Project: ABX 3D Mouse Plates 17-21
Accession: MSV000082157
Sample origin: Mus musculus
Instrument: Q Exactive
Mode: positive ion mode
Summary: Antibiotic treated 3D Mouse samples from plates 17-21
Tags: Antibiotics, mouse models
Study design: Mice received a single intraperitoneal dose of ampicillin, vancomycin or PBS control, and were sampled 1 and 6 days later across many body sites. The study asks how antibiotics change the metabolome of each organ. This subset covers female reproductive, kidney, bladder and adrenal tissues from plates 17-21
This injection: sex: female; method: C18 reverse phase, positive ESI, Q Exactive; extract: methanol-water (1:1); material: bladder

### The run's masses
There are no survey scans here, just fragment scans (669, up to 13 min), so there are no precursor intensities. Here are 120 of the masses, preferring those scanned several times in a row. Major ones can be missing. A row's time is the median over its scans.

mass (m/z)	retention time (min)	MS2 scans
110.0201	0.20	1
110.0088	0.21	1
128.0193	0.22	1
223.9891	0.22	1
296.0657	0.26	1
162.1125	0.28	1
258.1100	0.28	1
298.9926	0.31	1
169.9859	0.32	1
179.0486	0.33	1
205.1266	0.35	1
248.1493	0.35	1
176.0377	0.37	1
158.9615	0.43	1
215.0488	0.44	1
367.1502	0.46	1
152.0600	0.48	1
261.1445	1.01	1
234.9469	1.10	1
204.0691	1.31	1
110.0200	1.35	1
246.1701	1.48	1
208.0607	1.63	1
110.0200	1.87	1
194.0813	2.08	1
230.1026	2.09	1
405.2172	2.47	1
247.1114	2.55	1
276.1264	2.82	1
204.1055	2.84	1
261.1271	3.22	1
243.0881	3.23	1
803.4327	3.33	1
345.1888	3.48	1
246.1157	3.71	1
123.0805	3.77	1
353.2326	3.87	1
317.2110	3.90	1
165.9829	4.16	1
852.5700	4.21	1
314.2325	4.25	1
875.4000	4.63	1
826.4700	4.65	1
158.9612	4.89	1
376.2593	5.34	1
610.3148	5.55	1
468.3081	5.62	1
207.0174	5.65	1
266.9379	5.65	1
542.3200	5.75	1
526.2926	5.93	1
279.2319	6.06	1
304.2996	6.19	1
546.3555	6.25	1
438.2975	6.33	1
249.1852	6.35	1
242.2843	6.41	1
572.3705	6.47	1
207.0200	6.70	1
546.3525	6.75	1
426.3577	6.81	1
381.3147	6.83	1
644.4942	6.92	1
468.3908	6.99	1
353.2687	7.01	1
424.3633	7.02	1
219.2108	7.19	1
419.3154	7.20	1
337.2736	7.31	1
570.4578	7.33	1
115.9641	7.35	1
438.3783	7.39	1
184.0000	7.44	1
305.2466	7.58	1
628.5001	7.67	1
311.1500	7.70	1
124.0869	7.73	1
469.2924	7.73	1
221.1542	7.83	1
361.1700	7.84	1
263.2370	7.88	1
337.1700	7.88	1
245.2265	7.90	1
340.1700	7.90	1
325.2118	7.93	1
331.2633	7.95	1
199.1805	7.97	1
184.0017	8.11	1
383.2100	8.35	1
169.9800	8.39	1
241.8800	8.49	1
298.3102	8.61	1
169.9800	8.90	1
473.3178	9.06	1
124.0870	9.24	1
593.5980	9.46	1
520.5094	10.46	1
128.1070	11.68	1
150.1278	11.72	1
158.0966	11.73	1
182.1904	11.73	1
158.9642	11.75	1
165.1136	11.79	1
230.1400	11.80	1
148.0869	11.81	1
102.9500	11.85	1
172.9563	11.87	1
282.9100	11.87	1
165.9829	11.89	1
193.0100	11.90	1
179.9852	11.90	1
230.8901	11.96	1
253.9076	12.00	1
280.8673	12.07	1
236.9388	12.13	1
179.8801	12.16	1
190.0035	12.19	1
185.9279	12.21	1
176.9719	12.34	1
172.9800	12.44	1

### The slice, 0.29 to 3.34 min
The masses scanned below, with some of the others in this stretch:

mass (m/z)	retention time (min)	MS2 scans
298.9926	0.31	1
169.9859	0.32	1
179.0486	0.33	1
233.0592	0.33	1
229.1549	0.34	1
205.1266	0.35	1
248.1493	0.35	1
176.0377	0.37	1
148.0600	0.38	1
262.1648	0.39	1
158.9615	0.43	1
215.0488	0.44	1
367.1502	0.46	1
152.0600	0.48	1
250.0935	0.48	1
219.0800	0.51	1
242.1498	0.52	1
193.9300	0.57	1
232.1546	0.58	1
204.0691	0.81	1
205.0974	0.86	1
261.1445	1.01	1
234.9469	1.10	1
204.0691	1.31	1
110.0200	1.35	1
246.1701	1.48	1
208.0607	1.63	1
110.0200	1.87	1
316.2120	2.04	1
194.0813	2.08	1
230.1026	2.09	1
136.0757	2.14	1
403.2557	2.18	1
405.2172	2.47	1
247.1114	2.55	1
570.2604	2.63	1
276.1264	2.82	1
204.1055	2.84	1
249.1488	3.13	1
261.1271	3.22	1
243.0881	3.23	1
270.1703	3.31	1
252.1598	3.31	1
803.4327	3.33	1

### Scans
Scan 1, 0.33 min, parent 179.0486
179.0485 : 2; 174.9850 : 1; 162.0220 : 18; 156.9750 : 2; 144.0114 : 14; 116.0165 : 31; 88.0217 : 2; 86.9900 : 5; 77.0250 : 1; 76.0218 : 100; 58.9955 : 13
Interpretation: Putatively Cys-gly (C5H10N2O3S, [M+H]+): NC(CS)C(O)=NCC(=O)O Stereochemistry is not determined.
Peaks:
- m/z 58.9955 C2H3S+
- m/z 76.0218 C2H6NS+
- m/z 86.9900 C3H3OS+
- m/z 116.0165 C4H6NOS+
- m/z 144.0114 C5H6NO2S+
- m/z 162.0220 C5H8NO3S+
- m/z 179.0485 C5H11N2O3S+ (precursor)

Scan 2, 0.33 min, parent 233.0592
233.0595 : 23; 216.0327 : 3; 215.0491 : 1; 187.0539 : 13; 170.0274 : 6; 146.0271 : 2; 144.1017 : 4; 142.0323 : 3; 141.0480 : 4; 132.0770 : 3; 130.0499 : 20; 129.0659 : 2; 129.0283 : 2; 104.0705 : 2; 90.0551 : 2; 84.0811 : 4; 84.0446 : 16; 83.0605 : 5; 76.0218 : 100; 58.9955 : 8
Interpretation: Ion formula C8H13N2O4S+; adduct and structure open. Class: Carboxylic acids and derivatives.
Peaks:
- m/z 58.9955 C2H3S+
- m/z 76.0218 C2H6NS+
- m/z 83.0605 C4H7N2+
- m/z 84.0446 C4H6NO+
- m/z 84.0811 C5H10N+
- m/z 130.0499 C5H8NO3+
- m/z 170.0274 C7H8NO2S+
- m/z 187.0539 C7H11N2O2S+
- m/z 233.0595 C8H13N2O4S+ (precursor)

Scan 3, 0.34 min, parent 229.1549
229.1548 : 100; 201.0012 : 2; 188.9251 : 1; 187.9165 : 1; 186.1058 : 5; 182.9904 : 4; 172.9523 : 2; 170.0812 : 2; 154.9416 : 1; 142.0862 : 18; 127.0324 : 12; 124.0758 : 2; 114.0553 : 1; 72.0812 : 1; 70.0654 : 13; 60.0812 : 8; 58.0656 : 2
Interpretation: Ion formula C11H21N2O3+; adduct and structure open.
Peaks:
- m/z 58.0656 C3H8N+
- m/z 60.0812 C3H10N+
- m/z 70.0654 C4H8N+
- m/z 114.0553 C5H8NO2+
- m/z 124.0758 C7H10NO+
- m/z 142.0862 C7H12NO2+
- m/z 170.0812 C8H12NO3+
- m/z 229.1548 C11H21N2O3+ (precursor)

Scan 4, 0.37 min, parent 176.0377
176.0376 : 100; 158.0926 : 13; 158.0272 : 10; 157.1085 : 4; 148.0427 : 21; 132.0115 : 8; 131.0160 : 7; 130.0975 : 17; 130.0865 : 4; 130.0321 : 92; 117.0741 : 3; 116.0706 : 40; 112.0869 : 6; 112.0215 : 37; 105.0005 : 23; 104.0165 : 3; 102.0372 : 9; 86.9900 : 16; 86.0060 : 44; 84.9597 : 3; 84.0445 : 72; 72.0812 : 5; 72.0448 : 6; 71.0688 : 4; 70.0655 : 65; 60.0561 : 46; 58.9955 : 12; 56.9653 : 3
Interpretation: Ion formula C6H10NO3S+; adduct and structure open.
Candidates, with the chance of each:
- 2-acetyl-1,3-thiazolidine-4-carboxylic acid, CC(=O)C1NC(C(=O)O)CS1 as [M+H]+, p=0.13
- Lactoylcysteine, CC(O)C(=O)NC(CS)C(=O)O as [M+H-H2O]+, p=0.03
- not listed, p=0.84
Peaks:
- m/z 58.9955 C2H3S+
- m/z 70.0655 C4H8N+
- m/z 72.0448 C3H6NO+
- m/z 72.0812 C4H10N+
- m/z 84.0445 C4H6NO+
- m/z 86.0060 C3H4NS+
- m/z 86.9900 C3H3OS+
- m/z 102.0372 C4H8NS+
- m/z 105.0005 C3H5O2S+
- m/z 112.0215 C5H6NS+
- m/z 116.0706 C5H10NO2+
- m/z 130.0321 C5H8NOS+
- m/z 131.0160 C5H7O2S+
- m/z 132.0115 C4H6NO2S+
- m/z 148.0427 C5H10NO2S+
- m/z 158.0272 C6H8NO2S+
- m/z 176.0376 C6H10NO3S+ (precursor)

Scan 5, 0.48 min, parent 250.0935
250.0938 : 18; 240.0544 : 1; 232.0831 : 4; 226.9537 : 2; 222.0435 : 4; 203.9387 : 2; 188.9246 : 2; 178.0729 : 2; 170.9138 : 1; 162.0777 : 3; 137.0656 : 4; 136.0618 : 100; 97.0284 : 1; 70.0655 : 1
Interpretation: Ion formula C10H12N5O3+; adduct and structure open.
Peaks:
- m/z 136.0618 C5H6N5+
- m/z 232.0831 C10H10N5O2+
- m/z 250.0938 C10H12N5O3+ (precursor)

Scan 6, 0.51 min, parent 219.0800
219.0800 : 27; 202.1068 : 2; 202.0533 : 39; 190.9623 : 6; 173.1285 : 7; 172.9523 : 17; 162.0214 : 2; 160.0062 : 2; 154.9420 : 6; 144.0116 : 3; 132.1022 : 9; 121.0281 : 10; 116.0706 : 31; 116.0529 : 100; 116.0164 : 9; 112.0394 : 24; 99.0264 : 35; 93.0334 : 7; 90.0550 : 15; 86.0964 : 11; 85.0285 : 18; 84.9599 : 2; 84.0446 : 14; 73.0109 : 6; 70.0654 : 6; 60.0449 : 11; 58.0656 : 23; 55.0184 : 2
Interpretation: Ion C8H15N2O3S+, likely [M+H]+ of C8H14N2O3S; structure open.
Candidates for C8H14N2O3S [M+H]+, with the chance of each:
- C=CCSCC(N)C(=O)NCC(=O)O (in silico), p=0.08
- CC1(C)NC(C(=O)NCC(=O)O)CS1 (in silico), p=0.04
- not listed, p=0.88
Peaks:
- m/z 58.0656 C3H8N+
- m/z 60.0449 C2H6NO+
- m/z 70.0654 C4H8N+
- m/z 73.0109 C3H5S+
- m/z 84.0446 C4H6NO+
- m/z 85.0285 C4H5O2+
- m/z 86.0964 C5H12N+
- m/z 90.0550 C3H8NO2+
- m/z 93.0334 C6H5O+
- m/z 99.0264 C5H7S+
- m/z 112.0394 C5H6NO2+
- m/z 116.0164 C4H6NOS+
- m/z 116.0529 C5H10NS+
- m/z 116.0706 C5H10NO2+
- m/z 121.0281 C7H5O2+
- m/z 132.1022 C6H14NO2+
- m/z 202.0533 C8H12NO3S+
- m/z 219.0800 C8H15N2O3S+ (precursor)

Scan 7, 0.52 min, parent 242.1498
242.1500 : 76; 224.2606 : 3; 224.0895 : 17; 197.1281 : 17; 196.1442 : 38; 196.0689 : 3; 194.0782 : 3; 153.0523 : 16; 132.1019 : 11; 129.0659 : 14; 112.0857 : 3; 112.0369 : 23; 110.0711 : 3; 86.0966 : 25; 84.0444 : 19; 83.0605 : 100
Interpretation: Ion formula C11H20N3O3+; adduct and structure open. Class: Carboxylic acids and derivatives.
Candidates, with the chance of each:
- Gln-Leu, CC(C)CC(NC(=O)C(N)CCC(N)=O)C(=O)O as [M+H-H2O]+, p=0.08
- CC(C)CC1NC(=O)C(CCC(N)=O)NC1=O as [M+H]+, p=0.06
- Gln-Ile, CCC(C)C(NC(=O)C(N)CCC(N)=O)C(=O)O as [M+H-H2O]+, p=0.03
- not listed, p=0.83
Peaks:
- m/z 83.0605 C4H7N2+
- m/z 84.0444 C4H6NO+
- m/z 86.0966 C5H12N+
- m/z 129.0659 C5H9N2O2+
- m/z 132.1019 C6H14NO2+
- m/z 196.1442 C10H18N3O+
- m/z 197.1281 C10H17N2O2+
- m/z 242.1500 C11H20N3O3+ (precursor)

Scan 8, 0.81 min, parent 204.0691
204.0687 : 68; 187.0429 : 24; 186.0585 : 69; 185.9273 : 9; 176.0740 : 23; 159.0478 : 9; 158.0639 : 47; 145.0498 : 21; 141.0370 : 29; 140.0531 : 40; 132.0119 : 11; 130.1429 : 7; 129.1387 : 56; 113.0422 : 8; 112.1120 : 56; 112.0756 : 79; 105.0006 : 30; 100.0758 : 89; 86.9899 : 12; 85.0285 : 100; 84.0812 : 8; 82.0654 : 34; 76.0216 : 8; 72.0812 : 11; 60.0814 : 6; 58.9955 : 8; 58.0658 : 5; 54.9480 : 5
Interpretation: Ion formula probably C8H14NO3S+.
Peaks:
- m/z 58.0658 C3H8N+
- m/z 58.9955 C2H3S+
- m/z 60.0814 C3H10N+
- m/z 72.0812 C4H10N+
- m/z 76.0216 C2H6NS+
- m/z 82.0654 C5H8N+
- m/z 84.0812 C5H10N+
- m/z 85.0285 C4H5O2+
- m/z 86.9899 C3H3OS+
- m/z 100.0758 C5H10NO+
- m/z 105.0006 C3H5O2S+
- m/z 112.0756 C6H10NO+
- m/z 112.1120 C7H14N+
- m/z 113.0422 C6H9S+
- m/z 132.0119 C4H6NO2S+
- m/z 140.0531 C7H10NS+
- m/z 141.0370 C7H9OS+
- m/z 158.0639 C7H12NOS+
- m/z 159.0478 C7H11O2S+
- m/z 176.0740 C7H14NO2S+
- m/z 186.0585 C8H12NO2S+
- m/z 187.0429 C8H11O3S+
- m/z 204.0687 C8H14NO3S+ (precursor)

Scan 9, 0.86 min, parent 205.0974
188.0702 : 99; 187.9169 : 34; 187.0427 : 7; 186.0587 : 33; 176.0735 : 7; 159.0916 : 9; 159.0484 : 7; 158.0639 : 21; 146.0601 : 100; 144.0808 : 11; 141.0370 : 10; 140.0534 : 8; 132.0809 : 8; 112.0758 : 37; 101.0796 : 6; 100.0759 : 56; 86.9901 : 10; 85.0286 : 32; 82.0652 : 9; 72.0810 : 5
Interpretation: Ion C11H13N2O2+, likely [M+H]+ of C11H12N2O2; structure open.
Candidates for C11H12N2O2 [M+H]+, with the chance of each:
- 2-(1H-indol-3-ylmethylamino)acetic acid, O=C(O)CNCc1c[nH]c2ccccc12, p=0.13
- Tryptophan, NC(Cc1c[nH]c2ccccc12)C(=O)O, p=0.07
- not listed, p=0.80
Peaks:
- m/z 82.0652 C5H8N+
- m/z 85.0286 C4H5O2+
- m/z 100.0759 C5H10NO+
- m/z 112.0758 C6H10NO+
- m/z 132.0809 C9H10N+
- m/z 144.0808 C10H10N+
- m/z 146.0601 C9H8NO+
- m/z 159.0916 C10H11N2+
- m/z 188.0702 C11H10NO2+

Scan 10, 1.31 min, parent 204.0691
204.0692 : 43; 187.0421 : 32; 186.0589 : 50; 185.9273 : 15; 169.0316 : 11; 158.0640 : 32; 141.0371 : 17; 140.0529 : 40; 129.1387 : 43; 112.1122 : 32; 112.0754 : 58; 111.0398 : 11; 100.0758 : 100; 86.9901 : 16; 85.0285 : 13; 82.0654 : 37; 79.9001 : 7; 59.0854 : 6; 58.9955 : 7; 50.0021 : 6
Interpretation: Ion formula probably C8H14NO3S+.
Peaks:
- m/z 50.0021 C3N+
- m/z 58.9955 C2H3S+
- m/z 59.0854 C4H11+
- m/z 82.0654 C5H8N+
- m/z 85.0285 C4H5O2+
- m/z 86.9901 C3H3OS+
- m/z 100.0758 C5H10NO+
- m/z 112.0754 C6H10NO+
- m/z 112.1122 C7H14N+
- m/z 140.0529 C7H10NS+
- m/z 141.0371 C7H9OS+
- m/z 158.0640 C7H12NOS+
- m/z 169.0316 C8H9O2S+
- m/z 186.0589 C8H12NO2S+
- m/z 187.0421 C8H11O3S+
- m/z 204.0692 C8H14NO3S+ (precursor)

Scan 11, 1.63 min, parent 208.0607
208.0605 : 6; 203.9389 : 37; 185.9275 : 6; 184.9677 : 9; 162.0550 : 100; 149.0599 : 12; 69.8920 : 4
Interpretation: Ion C10H10NO4+, likely [M+H]+ of C10H9NO4; structure open.
Peaks:
- m/z 149.0599 C9H9O2+
- m/z 162.0550 C9H8NO2+
- m/z 208.0605 C10H10NO4+ (precursor)

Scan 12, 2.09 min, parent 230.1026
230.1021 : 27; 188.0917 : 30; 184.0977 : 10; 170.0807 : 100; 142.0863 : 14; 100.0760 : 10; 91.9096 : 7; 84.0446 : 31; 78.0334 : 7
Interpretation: Ion formula probably C10H16NO5+.
Peaks:
- m/z 78.0334 C5H4N+
- m/z 84.0446 C4H6NO+
- m/z 100.0760 C5H10NO+
- m/z 142.0863 C7H12NO2+
- m/z 170.0807 C8H12NO3+
- m/z 184.0977 C9H14NO3+
- m/z 188.0917 C8H14NO4+
- m/z 230.1021 C10H16NO5+ (precursor)

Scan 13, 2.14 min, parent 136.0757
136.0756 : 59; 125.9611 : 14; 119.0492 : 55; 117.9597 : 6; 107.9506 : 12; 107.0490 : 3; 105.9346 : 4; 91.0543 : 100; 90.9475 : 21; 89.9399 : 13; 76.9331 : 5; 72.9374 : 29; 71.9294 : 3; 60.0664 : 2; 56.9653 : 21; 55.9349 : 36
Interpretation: Ion formula C8H10NO+; adduct and structure open.
Peaks:
- m/z 91.0543 C7H7+
- m/z 119.0492 C8H7O+
- m/z 136.0756 C8H10NO+ (precursor)

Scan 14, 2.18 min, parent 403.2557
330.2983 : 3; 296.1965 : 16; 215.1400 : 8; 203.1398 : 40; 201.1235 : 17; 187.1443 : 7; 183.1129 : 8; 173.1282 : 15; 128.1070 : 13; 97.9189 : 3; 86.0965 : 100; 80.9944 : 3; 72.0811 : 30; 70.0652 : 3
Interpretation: Ion C18H35N4O6+, likely [M+H]+ of C18H34N4O6; structure open.
Peaks:
- m/z 72.0811 C4H10N+
- m/z 86.0965 C5H12N+
- m/z 128.1070 C7H14NO+
- m/z 173.1282 C8H17N2O2+
- m/z 183.1129 C9H15N2O2+
- m/z 187.1443 C9H19N2O2+
- m/z 201.1235 C9H17N2O3+
- m/z 203.1398 C9H19N2O3+
- m/z 215.1400 C10H19N2O3+
- m/z 296.1965 C15H26N3O3+

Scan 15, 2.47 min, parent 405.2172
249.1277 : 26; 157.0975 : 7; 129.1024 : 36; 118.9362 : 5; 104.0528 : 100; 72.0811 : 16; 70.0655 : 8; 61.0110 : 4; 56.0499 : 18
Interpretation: Ion C17H33N4O5S+, likely [M+H]+ of C17H32N4O5S; structure open.
Candidates for C17H32N4O5S [M+H]+, with the chance of each:
- CSCCC(NC(=O)C(NC(=O)CN)C(C)C)C(=O)NC(C(=O)O)C(C)C (in silico), p=0.14
- not listed, p=0.86
Peaks:
- m/z 56.0499 C3H6N+
- m/z 70.0655 C4H8N+
- m/z 72.0811 C4H10N+
- m/z 104.0528 C4H10NS+
- m/z 129.1024 C6H13N2O+
- m/z 157.0975 C7H13N2O2+
- m/z 249.1277 C10H21N2O3S+

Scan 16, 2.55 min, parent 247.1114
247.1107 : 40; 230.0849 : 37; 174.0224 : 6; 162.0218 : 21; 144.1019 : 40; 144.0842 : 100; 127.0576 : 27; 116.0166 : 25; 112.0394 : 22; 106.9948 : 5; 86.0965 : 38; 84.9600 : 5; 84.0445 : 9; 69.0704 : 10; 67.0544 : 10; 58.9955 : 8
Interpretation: Ion C10H19N2O3S+, likely [M+H]+ of C10H18N2O3S; structure open. Class: Carboxylic acids and derivatives.
Candidates for C10H18N2O3S [M+H]+, with the chance of each:
- CC(C)CC1NC(C(=O)NCC(=O)O)CS1, p=0.41
- CCCCC1NC(C(=O)NCC(=O)O)CS1 (in silico), p=0.03
- not listed, p=0.56
Peaks:
- m/z 58.9955 C2H3S+
- m/z 67.0544 C5H7+
- m/z 69.0704 C5H9+
- m/z 84.0445 C4H6NO+
- m/z 86.0965 C5H12N+
- m/z 112.0394 C5H6NO2+
- m/z 116.0166 C4H6NOS+
- m/z 127.0576 C7H11S+
- m/z 144.0842 C7H14NS+
- m/z 144.1019 C7H14NO2+
- m/z 162.0218 C5H8NO3S+
- m/z 174.0224 C6H8NO3S+
- m/z 230.0849 C10H16NO3S+
- m/z 247.1107 C10H19N2O3S+ (precursor)

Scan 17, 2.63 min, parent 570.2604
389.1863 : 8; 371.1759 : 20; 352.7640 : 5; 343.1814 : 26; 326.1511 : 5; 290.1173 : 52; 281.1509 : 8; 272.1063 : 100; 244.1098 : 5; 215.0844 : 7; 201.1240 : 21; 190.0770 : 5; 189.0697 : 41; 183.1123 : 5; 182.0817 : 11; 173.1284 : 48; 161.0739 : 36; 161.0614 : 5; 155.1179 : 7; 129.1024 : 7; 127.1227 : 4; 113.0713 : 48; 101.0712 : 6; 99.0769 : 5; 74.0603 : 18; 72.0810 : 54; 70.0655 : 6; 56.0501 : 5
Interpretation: Ion C25H40N5O8S+, likely [M+H]+ of C25H39N5O8S; structure open.
Candidates for C25H39N5O8S [M+H]+, with the chance of each:
- CSCCC(NC(=O)CN)C(=O)NC(C(=O)NC(C(=O)NC(Cc1ccc(O)cc1)C(=O)O)C(C)C)C(C)O (in silico), p=0.19
- not listed, p=0.81
Peaks:
- m/z 56.0501 C3H6N+
- m/z 70.0655 C4H8N+
- m/z 72.0810 C4H10N+
- m/z 74.0603 C3H8NO+
- m/z 101.0712 C4H9N2O+
- m/z 113.0713 C5H9N2O+
- m/z 127.1227 C7H15N2+
- m/z 129.1024 C6H13N2O+
- m/z 155.1179 C8H15N2O+
- m/z 161.0739 C6H13N2OS+
- m/z 173.1284 C8H17N2O2+
- m/z 182.0817 C9H12NO3+
- m/z 183.1123 C9H15N2O2+
- m/z 201.1240 C9H17N2O3+
- m/z 215.0844 C9H15N2O2S+

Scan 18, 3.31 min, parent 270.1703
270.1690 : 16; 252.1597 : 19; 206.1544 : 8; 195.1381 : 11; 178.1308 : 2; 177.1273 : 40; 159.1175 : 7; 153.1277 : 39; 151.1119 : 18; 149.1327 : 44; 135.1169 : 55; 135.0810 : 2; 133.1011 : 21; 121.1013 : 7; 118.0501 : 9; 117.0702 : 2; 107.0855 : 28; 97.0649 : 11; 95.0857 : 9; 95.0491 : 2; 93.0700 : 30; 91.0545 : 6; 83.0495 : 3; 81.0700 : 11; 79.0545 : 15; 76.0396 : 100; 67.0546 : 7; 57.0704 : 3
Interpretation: Ion C14H24NO4+, likely [M+H]+ of C14H23NO4; structure open. Class: Carboxylic acids and derivatives.
Candidates for C14H23NO4 [M+H]+, with the chance of each:
- CCCCCC1C(=O)CCC1CC(=O)NCC(=O)O (in silico), p=0.12
- not listed, p=0.88
Peaks:
- m/z 67.0546 C5H7+
- m/z 76.0396 C2H6NO2+
- m/z 79.0545 C6H7+
- m/z 81.0700 C6H9+
- m/z 91.0545 C7H7+
- m/z 93.0700 C7H9+
- m/z 95.0857 C7H11+
- m/z 97.0649 C6H9O+
- m/z 107.0855 C8H11+
- m/z 118.0501 C4H8NO3+
- m/z 121.1013 C9H13+
- m/z 133.1011 C10H13+
- m/z 135.1169 C10H15+
- m/z 149.1327 C11H17+
- m/z 151.1119 C10H15O+
- m/z 153.1277 C10H17O+
- m/z 159.1175 C12H15+
- m/z 177.1273 C12H17O+
- m/z 195.1381 C12H19O2+
- m/z 206.1544 C13H20NO+
- m/z 252.1597 C14H22NO3+
- m/z 270.1690 C14H24NO4+ (precursor)

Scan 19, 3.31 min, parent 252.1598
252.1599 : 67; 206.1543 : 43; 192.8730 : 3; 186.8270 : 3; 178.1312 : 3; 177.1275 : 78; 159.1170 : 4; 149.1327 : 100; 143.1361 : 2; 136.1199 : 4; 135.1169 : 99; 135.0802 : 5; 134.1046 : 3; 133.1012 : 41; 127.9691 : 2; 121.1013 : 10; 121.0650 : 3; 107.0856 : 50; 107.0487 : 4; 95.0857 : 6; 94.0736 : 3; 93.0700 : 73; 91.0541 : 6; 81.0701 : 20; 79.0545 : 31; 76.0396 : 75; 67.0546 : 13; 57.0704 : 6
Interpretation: Appears at about the same time as scan 18, and together they fit one molecule, C14H23NO4, as [M+H]+ there and [M+H-H2O]+ here. So this ion is probably C14H22NO3+.
Peaks:
- m/z 67.0546 C5H7+
- m/z 76.0396 C2H6NO2+
- m/z 79.0545 C6H7+
- m/z 81.0701 C6H9+
- m/z 93.0700 C7H9+
- m/z 95.0857 C7H11+
- m/z 107.0856 C8H11+
- m/z 121.1013 C9H13+
- m/z 133.1012 C10H13+
- m/z 135.0802 C9H11O+
- m/z 135.1169 C10H15+
- m/z 149.1327 C11H17+
- m/z 159.1170 C12H15+
- m/z 177.1275 C12H17O+
- m/z 206.1543 C13H20NO+
- m/z 252.1599 C14H22NO3+ (precursor)

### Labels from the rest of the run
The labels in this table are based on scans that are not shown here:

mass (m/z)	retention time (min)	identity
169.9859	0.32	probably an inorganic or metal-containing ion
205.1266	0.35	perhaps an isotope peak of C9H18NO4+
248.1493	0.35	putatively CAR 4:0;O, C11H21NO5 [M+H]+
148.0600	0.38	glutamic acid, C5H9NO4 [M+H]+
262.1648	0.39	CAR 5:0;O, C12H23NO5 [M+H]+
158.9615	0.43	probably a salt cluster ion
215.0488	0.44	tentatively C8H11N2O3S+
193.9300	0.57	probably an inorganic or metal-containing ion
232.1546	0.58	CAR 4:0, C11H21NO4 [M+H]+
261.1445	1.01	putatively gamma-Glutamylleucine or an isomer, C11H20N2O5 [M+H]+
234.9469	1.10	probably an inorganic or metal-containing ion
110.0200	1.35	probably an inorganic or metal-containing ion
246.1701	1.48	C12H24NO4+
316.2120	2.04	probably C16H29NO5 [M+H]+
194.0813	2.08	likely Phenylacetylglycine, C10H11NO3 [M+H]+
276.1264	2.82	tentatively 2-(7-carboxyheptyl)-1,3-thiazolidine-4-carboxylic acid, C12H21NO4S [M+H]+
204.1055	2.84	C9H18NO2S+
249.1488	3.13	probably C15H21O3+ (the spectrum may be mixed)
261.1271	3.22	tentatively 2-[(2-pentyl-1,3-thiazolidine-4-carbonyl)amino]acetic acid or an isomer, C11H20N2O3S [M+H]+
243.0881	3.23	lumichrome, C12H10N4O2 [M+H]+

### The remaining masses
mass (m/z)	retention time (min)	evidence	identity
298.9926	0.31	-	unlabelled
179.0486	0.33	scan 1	putatively Cys-gly, C5H10N2O3S [M+H]+
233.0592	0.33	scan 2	C8H13N2O4S+
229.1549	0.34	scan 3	C11H21N2O3+
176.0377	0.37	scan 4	C6H10NO3S+
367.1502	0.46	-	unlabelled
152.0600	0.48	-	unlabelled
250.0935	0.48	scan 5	C10H12N5O3+
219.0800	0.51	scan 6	probably C8H14N2O3S [M+H]+
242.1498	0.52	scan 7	C11H20N3O3+
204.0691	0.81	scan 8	tentatively C8H14NO3S+
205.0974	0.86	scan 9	probably C11H12N2O2 [M+H]+
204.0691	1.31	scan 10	tentatively C8H14NO3S+
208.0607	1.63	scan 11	probably C10H9NO4 [M+H]+
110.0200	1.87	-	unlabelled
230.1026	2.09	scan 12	tentatively C10H16NO5+
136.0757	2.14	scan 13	C8H10NO+
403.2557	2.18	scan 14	probably C18H34N4O6 [M+H]+
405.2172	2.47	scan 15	probably C17H32N4O5S [M+H]+
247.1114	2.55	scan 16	probably C10H18N2O3S [M+H]+
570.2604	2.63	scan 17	probably C25H39N5O8S [M+H]+
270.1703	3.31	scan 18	probably C14H23NO4 [M+H]+
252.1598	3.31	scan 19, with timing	probably [M+H-H2O]+ of the molecule that gives 270.1703 (C14H23NO4)
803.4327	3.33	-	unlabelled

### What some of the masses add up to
- At 3.31 min, 2 masses probably come from one molecule, C14H23NO4: 270.1703 [M+H]+ and 252.1598 [M+H-H2O]+.